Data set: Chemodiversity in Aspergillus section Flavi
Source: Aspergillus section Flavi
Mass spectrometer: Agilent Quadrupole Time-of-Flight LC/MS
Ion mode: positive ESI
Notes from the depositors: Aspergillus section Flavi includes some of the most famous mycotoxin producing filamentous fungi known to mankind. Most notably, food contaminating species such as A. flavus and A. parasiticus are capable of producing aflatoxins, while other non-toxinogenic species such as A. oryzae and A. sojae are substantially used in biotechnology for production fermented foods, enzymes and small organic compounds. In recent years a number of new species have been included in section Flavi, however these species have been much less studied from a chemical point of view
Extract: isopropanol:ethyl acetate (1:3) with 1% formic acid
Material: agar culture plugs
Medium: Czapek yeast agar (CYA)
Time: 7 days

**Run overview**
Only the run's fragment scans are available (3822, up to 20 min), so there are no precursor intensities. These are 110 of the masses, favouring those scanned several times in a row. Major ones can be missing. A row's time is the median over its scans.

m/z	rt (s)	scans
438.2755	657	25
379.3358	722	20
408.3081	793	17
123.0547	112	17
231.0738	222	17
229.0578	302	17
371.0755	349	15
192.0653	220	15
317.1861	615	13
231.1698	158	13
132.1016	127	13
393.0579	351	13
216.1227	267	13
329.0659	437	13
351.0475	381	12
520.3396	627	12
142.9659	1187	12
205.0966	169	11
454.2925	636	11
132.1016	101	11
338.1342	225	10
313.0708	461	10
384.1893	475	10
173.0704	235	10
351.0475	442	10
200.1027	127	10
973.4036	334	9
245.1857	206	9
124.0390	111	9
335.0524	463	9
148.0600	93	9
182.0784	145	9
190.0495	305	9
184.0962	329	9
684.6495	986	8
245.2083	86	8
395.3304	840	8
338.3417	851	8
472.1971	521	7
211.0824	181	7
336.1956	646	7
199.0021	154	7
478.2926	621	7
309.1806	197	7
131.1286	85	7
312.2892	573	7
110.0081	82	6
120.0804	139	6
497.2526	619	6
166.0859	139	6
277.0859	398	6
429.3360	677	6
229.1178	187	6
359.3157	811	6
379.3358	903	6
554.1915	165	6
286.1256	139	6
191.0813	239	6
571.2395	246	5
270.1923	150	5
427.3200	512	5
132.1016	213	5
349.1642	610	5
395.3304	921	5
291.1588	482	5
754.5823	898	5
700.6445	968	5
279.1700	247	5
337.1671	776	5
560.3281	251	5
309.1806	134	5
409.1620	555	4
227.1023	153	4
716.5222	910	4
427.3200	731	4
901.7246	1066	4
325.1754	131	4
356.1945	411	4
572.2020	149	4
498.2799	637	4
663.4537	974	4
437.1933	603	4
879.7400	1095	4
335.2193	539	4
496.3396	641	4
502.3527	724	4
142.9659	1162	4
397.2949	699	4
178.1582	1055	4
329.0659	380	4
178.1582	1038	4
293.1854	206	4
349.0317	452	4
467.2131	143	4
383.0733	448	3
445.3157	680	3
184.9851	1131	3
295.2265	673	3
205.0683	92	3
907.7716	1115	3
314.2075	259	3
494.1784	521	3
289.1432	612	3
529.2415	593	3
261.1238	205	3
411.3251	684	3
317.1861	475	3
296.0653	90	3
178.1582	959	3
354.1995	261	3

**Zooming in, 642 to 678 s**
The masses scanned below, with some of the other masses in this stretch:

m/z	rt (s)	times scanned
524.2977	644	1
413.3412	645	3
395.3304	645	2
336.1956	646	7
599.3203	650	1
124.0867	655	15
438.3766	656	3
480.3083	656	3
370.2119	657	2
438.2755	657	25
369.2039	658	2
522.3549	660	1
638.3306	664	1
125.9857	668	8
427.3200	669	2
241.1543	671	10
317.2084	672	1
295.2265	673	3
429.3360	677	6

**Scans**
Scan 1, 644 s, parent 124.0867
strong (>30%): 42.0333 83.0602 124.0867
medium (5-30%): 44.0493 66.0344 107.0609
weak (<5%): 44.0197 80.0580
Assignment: The ion is C6H10N3+.
Assigned peaks: 42.0333 = C2H4N+ (loss of C4H6N2); 44.0493 = C2H6N+ (loss of C4H4N2); 66.0344 = C4H4N+ (loss of C2H6N2); 83.0602 = C4H7N2+ (loss of C2H3N); 107.0609 = C6H7N2+ (loss of NH3); 124.0867 = precursor

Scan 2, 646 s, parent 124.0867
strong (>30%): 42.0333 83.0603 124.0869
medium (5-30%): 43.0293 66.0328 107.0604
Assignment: The ion is C6H10N3+.
Assigned peaks: 42.0333 = C2H4N+ (loss of C4H6N2); 66.0328 = C4H4N+ (loss of C2H6N2); 83.0603 = C4H7N2+ (loss of C2H3N); 107.0604 = C6H7N2+ (loss of NH3); 124.0869 = precursor

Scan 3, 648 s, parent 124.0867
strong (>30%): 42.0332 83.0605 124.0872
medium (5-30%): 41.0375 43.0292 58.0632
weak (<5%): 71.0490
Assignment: The ion is C6H10N3+.
Assigned peaks: 42.0332 = C2H4N+ (loss of C4H6N2); 83.0605 = C4H7N2+ (loss of C2H3N); 124.0872 = precursor

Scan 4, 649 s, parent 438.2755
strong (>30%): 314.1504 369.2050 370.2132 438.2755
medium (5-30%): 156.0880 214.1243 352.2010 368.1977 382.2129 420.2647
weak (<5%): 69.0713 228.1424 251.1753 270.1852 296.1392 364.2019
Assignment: Ion C26H36N3O3+, likely [M+H]+ of C26H35N3O3; structure open. Class: Indoles and derivatives.
Assigned peaks: 251.1753 = C14H23N2O2+; 270.1852 = C18H24NO+; 296.1392 = C17H18N3O2+; 314.1504 = C17H20N3O3+; 352.2010 = C21H26N3O2+ (loss of C5H10O); 364.2019 = C22H26N3O2+ (loss of C4H10O); 368.1977 = C21H26N3O3+ (loss of C5H10); 369.2050 = C21H27N3O3+•; 370.2132 = C21H28N3O3+ (loss of C5H8); 382.2129 = C22H28N3O3+ (loss of C4H8); 420.2647 = C26H34N3O2+ (loss of H2O); 438.2755 = precursor

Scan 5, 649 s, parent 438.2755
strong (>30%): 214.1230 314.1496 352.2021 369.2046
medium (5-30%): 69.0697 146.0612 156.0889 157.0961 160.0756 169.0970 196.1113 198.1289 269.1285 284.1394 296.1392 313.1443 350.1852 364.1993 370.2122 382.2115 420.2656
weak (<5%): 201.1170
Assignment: Ion C26H36N3O3+, likely [M+H]+ of C26H35N3O3; structure open. Class: Indoles and derivatives.
Assigned peaks: 69.0697 = C5H9+; 157.0961 = C7H13N2O2+; 160.0756 = C10H10NO+; 169.0970 = C8H13N2O2+; 196.1113 = C14H14N+; 214.1230 = C14H16NO+; 269.1285 = C16H17N2O2+; 284.1394 = C16H18N3O2+; 296.1392 = C17H18N3O2+; 314.1496 = C17H20N3O3+; 350.1852 = C21H24N3O2+ (loss of C5H12O); 352.2021 = C21H26N3O2+ (loss of C5H10O); 369.2046 = C21H27N3O3+•; 370.2122 = C21H28N3O3+ (loss of C5H8); 382.2115 = C22H28N3O3+ (loss of C4H8); 420.2656 = C26H34N3O2+ (loss of H2O)

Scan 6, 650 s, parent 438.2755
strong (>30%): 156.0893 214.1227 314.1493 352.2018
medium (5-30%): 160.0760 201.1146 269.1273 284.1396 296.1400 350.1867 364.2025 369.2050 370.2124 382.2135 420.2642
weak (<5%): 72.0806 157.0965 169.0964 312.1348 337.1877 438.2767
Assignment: Ion C26H36N3O3+, likely [M+H]+ of C26H35N3O3; structure open. Class: Indoles and derivatives.
Assigned peaks: 72.0806 = C4H10N+; 157.0965 = C7H13N2O2+; 160.0760 = C10H10NO+; 169.0964 = C8H13N2O2+; 214.1227 = C14H16NO+; 269.1273 = C16H17N2O2+; 284.1396 = C16H18N3O2+; 312.1348 = C17H18N3O3+; 314.1493 = C17H20N3O3+; 350.1867 = C21H24N3O2+ (loss of C5H12O); 352.2018 = C21H26N3O2+ (loss of C5H10O); 364.2025 = C22H26N3O2+ (loss of C4H10O); 369.2050 = C21H27N3O3+•; 370.2124 = C21H28N3O3+ (loss of C5H8); 382.2135 = C22H28N3O3+ (loss of C4H8); 420.2642 = C26H34N3O2+ (loss of H2O); 438.2767 = precursor

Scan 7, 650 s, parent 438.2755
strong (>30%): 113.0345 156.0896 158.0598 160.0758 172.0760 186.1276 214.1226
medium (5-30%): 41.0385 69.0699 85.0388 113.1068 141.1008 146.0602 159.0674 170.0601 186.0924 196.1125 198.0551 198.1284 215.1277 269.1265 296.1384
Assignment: Ion C26H36N3O3+, likely [M+H]+ of C26H35N3O3; structure open.
Assigned peaks: 41.0385 = C3H5+; 69.0699 = C5H9+; 85.0388 = C3H5N2O+; 113.0345 = C4H5N2O2+; 113.1068 = C6H13N2+; 146.0602 = C9H8NO+; 158.0598 = C10H8NO+; 160.0758 = C10H10NO+; 170.0601 = C11H8NO+; 172.0760 = C11H10NO+; 186.1276 = C13H16N+; 196.1125 = C14H14N+; 198.0551 = C12H8NO2+; 198.1284 = C14H16N+; 214.1226 = C14H16NO+; 296.1384 = C17H18N3O2+

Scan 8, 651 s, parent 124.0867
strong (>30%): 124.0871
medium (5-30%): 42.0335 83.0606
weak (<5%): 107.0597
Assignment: The ion is C6H10N3+.
Assigned peaks: 42.0335 = C2H4N+ (loss of C4H6N2); 83.0606 = C4H7N2+ (loss of C2H3N); 107.0597 = C6H7N2+ (loss of NH3); 124.0871 = precursor

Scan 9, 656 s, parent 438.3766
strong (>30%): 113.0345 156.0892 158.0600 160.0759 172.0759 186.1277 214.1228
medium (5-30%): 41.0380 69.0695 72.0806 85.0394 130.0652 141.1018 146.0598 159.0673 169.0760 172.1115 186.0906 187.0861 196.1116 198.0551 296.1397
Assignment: Low-mass fragments fit 172.1115 C12H14N+, 130.0652 C9H8N+, 113.0345 C4H5N2O2+, 85.0394 C3H5N2O+, 72.0806 C4H10N+, 69.0695 C5H9+, 41.0380 C3H5+.

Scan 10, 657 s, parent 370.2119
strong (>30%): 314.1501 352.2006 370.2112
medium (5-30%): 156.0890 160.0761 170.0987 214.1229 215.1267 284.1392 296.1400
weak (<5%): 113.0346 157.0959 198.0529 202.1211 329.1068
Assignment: Ion formula probably C21H28N3O3+.
Assigned peaks: 113.0346 = C4H5N2O2+; 160.0761 = C10H10NO+; 214.1229 = C14H16NO+; 284.1392 = C16H18N3O2+ (loss of C5H10O); 314.1501 = C17H20N3O3+ (loss of C4H8); 352.2006 = C21H26N3O2+ (loss of H2O); 370.2112 = precursor

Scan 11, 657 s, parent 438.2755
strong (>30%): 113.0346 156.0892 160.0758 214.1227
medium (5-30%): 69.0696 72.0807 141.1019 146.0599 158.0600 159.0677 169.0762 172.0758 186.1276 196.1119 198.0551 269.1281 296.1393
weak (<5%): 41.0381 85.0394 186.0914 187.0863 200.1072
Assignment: Ion C26H36N3O3+, likely [M+H]+ of C26H35N3O3; structure open.
Assigned peaks: 41.0381 = C3H5+; 69.0696 = C5H9+; 72.0807 = C4H10N+; 85.0394 = C3H5N2O+; 113.0346 = C4H5N2O2+; 141.1019 = C7H13N2O+; 146.0599 = C9H8NO+; 158.0600 = C10H8NO+; 160.0758 = C10H10NO+; 169.0762 = C11H9N2+; 172.0758 = C11H10NO+; 186.0914 = C12H12NO+; 186.1276 = C13H16N+; 187.0863 = C11H11N2O+; 196.1119 = C14H14N+; 198.0551 = C12H8NO2+; 200.1072 = C13H14NO+; 214.1227 = C14H16NO+; 269.1281 = C16H17N2O2+; 296.1393 = C17H18N3O2+

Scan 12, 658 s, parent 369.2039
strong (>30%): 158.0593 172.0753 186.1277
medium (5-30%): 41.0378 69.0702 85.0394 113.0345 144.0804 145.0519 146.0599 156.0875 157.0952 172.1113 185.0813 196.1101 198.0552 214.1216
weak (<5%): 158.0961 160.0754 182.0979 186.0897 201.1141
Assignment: Low-mass fragments fit 172.1113 C12H14N+, 144.0804 C10H10N+, 113.0345 C4H5N2O2+, 85.0394 C3H5N2O+, 69.0702 C5H9+, 41.0378 C3H5+.

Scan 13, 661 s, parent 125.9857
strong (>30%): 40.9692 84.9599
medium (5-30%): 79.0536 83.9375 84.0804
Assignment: Likely inorganic or metal-containing ion.

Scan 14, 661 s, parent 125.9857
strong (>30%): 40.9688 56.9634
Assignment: Likely inorganic or metal-containing ion. This scan alone may not settle the call.

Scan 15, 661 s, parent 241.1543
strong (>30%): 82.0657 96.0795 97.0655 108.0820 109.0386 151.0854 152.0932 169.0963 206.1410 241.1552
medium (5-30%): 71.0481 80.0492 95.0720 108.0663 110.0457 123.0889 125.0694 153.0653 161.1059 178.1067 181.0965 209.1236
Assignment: Ion C12H21N2O3+, likely [M+H]+ of C12H20N2O3; structure open.
Assigned peaks: 71.0481 = C4H7O+; 80.0492 = C5H6N+; 82.0657 = C5H8N+; 97.0655 = C6H9O+; 108.0663 = C3H10NO3+; 109.0386 = C5H5N2O+; 151.0854 = C8H11N2O+ (loss of C4H10O2); 152.0932 = C8H12N2O+•; 153.0653 = C7H9N2O2+ (loss of C5H12O); 169.0963 = C8H13N2O2+ (loss of C4H8O); 181.0965 = C9H13N2O2+ (loss of C3H8O); 206.1410 = C12H18N2O+•; 241.1552 = precursor
Possible structures for C12H20N2O3 [M+H]+ (probability): CCC(C)(O)c1cnc(CC(C)C)c(=O)n1O 0.19; Neohydroxyaspergillic Acid, CC(C)Cc1ncc(C(O)C(C)C)n(O)c1=O 0.17; not listed 0.64

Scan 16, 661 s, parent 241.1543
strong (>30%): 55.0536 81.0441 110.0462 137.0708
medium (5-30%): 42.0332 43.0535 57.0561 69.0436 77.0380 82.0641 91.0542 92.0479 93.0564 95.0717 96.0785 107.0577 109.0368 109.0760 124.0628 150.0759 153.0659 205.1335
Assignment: Ion C12H21N2O3+, likely [M+H]+ of C12H20N2O3; structure open. Class: Diazines.
Assigned peaks: 42.0332 = C2H4N+; 43.0535 = C3H7+; 55.0536 = C4H7+; 77.0380 = C6H5+; 81.0441 = C4H5N2+; 82.0641 = C5H8N+; 91.0542 = C7H7+; 109.0760 = C6H9N2+; 124.0628 = C6H8N2O+•; 137.0708 = C7H9N2O+; 153.0659 = C7H9N2O2+ (loss of C5H12O); 205.1335 = C12H17N2O+ (loss of 2 H2O)
Possible structures for C12H20N2O3 [M+H]+ (probability): CCC(C)(O)c1cnc(CC(C)C)c(=O)n1O 0.23; Neohydroxyaspergillic Acid, CC(C)Cc1ncc(C(O)C(C)C)n(O)c1=O 0.19; not listed 0.58

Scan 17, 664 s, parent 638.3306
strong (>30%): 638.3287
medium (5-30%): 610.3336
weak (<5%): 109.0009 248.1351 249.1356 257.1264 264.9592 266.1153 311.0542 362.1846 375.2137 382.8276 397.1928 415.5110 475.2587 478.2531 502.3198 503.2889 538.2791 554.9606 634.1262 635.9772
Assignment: Ion formula probably C35H45N5NaO5+. Another ion of the same compound would help confirm this.
Assigned peaks: 109.0009 = C2H2N2NaO2+; 248.1351 = C8H18N5O4+; 249.1356 = C15H18N2Na+; 257.1264 = C13H18N2NaO2+; 266.1153 = C15H17NNaO2+; 502.3198 = C33H41N3Na+; 610.3336 = C34H45N5NaO4+ (loss of CO); 638.3287 = precursor

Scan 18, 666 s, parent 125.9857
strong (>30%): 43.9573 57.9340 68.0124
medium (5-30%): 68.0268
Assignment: Likely inorganic or metal-containing ion. This scan alone may not settle the call.

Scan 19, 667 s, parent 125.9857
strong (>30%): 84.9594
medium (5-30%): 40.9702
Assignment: Likely inorganic or metal-containing ion. This scan alone may not settle the call.

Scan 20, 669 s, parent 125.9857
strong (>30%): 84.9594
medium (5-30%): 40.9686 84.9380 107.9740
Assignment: Likely inorganic or metal-containing ion. This scan alone may not settle the call.

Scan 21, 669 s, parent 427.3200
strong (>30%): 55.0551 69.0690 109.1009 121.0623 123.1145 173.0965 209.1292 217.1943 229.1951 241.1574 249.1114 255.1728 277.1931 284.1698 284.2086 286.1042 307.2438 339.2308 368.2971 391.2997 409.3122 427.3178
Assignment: The ion is C28H43O3+.

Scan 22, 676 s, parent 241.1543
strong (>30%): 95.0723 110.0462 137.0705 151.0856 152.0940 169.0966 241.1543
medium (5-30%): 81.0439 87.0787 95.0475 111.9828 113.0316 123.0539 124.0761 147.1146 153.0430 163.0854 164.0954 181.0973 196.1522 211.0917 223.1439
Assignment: Ion C12H21N2O3+, likely [M+H]+ of C12H20N2O3; structure open. Class: Diazines.
Assigned peaks: 81.0439 = C4H5N2+; 124.0761 = C7H10NO+; 137.0705 = C7H9N2O+; 151.0856 = C8H11N2O+ (loss of C4H10O2); 152.0940 = C8H12N2O+•; 163.0854 = C9H11N2O+; 169.0966 = C8H13N2O2+ (loss of C4H8O); 181.0973 = C9H13N2O2+ (loss of C3H8O); 223.1439 = C12H19N2O2+ (loss of H2O); 241.1543 = precursor
Possible structures for C12H20N2O3 [M+H]+ (probability): Neohydroxyaspergillic Acid, CC(C)Cc1ncc(C(O)C(C)C)n(O)c1=O 0.19; CCC(C)(O)c1cnc(CC(C)C)c(=O)n1O 0.16; not listed 0.65

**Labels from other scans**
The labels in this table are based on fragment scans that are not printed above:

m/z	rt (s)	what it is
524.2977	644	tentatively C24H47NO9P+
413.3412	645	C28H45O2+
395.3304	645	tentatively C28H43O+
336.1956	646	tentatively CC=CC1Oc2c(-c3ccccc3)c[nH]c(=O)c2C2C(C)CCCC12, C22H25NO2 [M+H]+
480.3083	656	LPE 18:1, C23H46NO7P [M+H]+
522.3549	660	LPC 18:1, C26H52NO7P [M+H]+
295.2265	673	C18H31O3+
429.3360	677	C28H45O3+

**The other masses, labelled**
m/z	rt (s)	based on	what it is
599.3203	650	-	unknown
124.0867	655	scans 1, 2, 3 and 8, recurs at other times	C6H10N3+ (perhaps background, or a peak's tail)
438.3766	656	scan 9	unknown
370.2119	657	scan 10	tentatively C21H28N3O3+
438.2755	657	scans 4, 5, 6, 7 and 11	probably C26H35N3O3 [M+H]+
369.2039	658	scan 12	unknown
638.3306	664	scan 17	tentatively C35H45N5NaO5+
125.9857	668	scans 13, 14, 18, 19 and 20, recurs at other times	probably an inorganic or metal-containing ion (perhaps background, or a peak's tail)
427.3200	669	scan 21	probably C28H43O3+
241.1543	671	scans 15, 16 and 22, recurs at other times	probably C12H20N2O3 [M+H]+ (perhaps background, or a peak's tail)
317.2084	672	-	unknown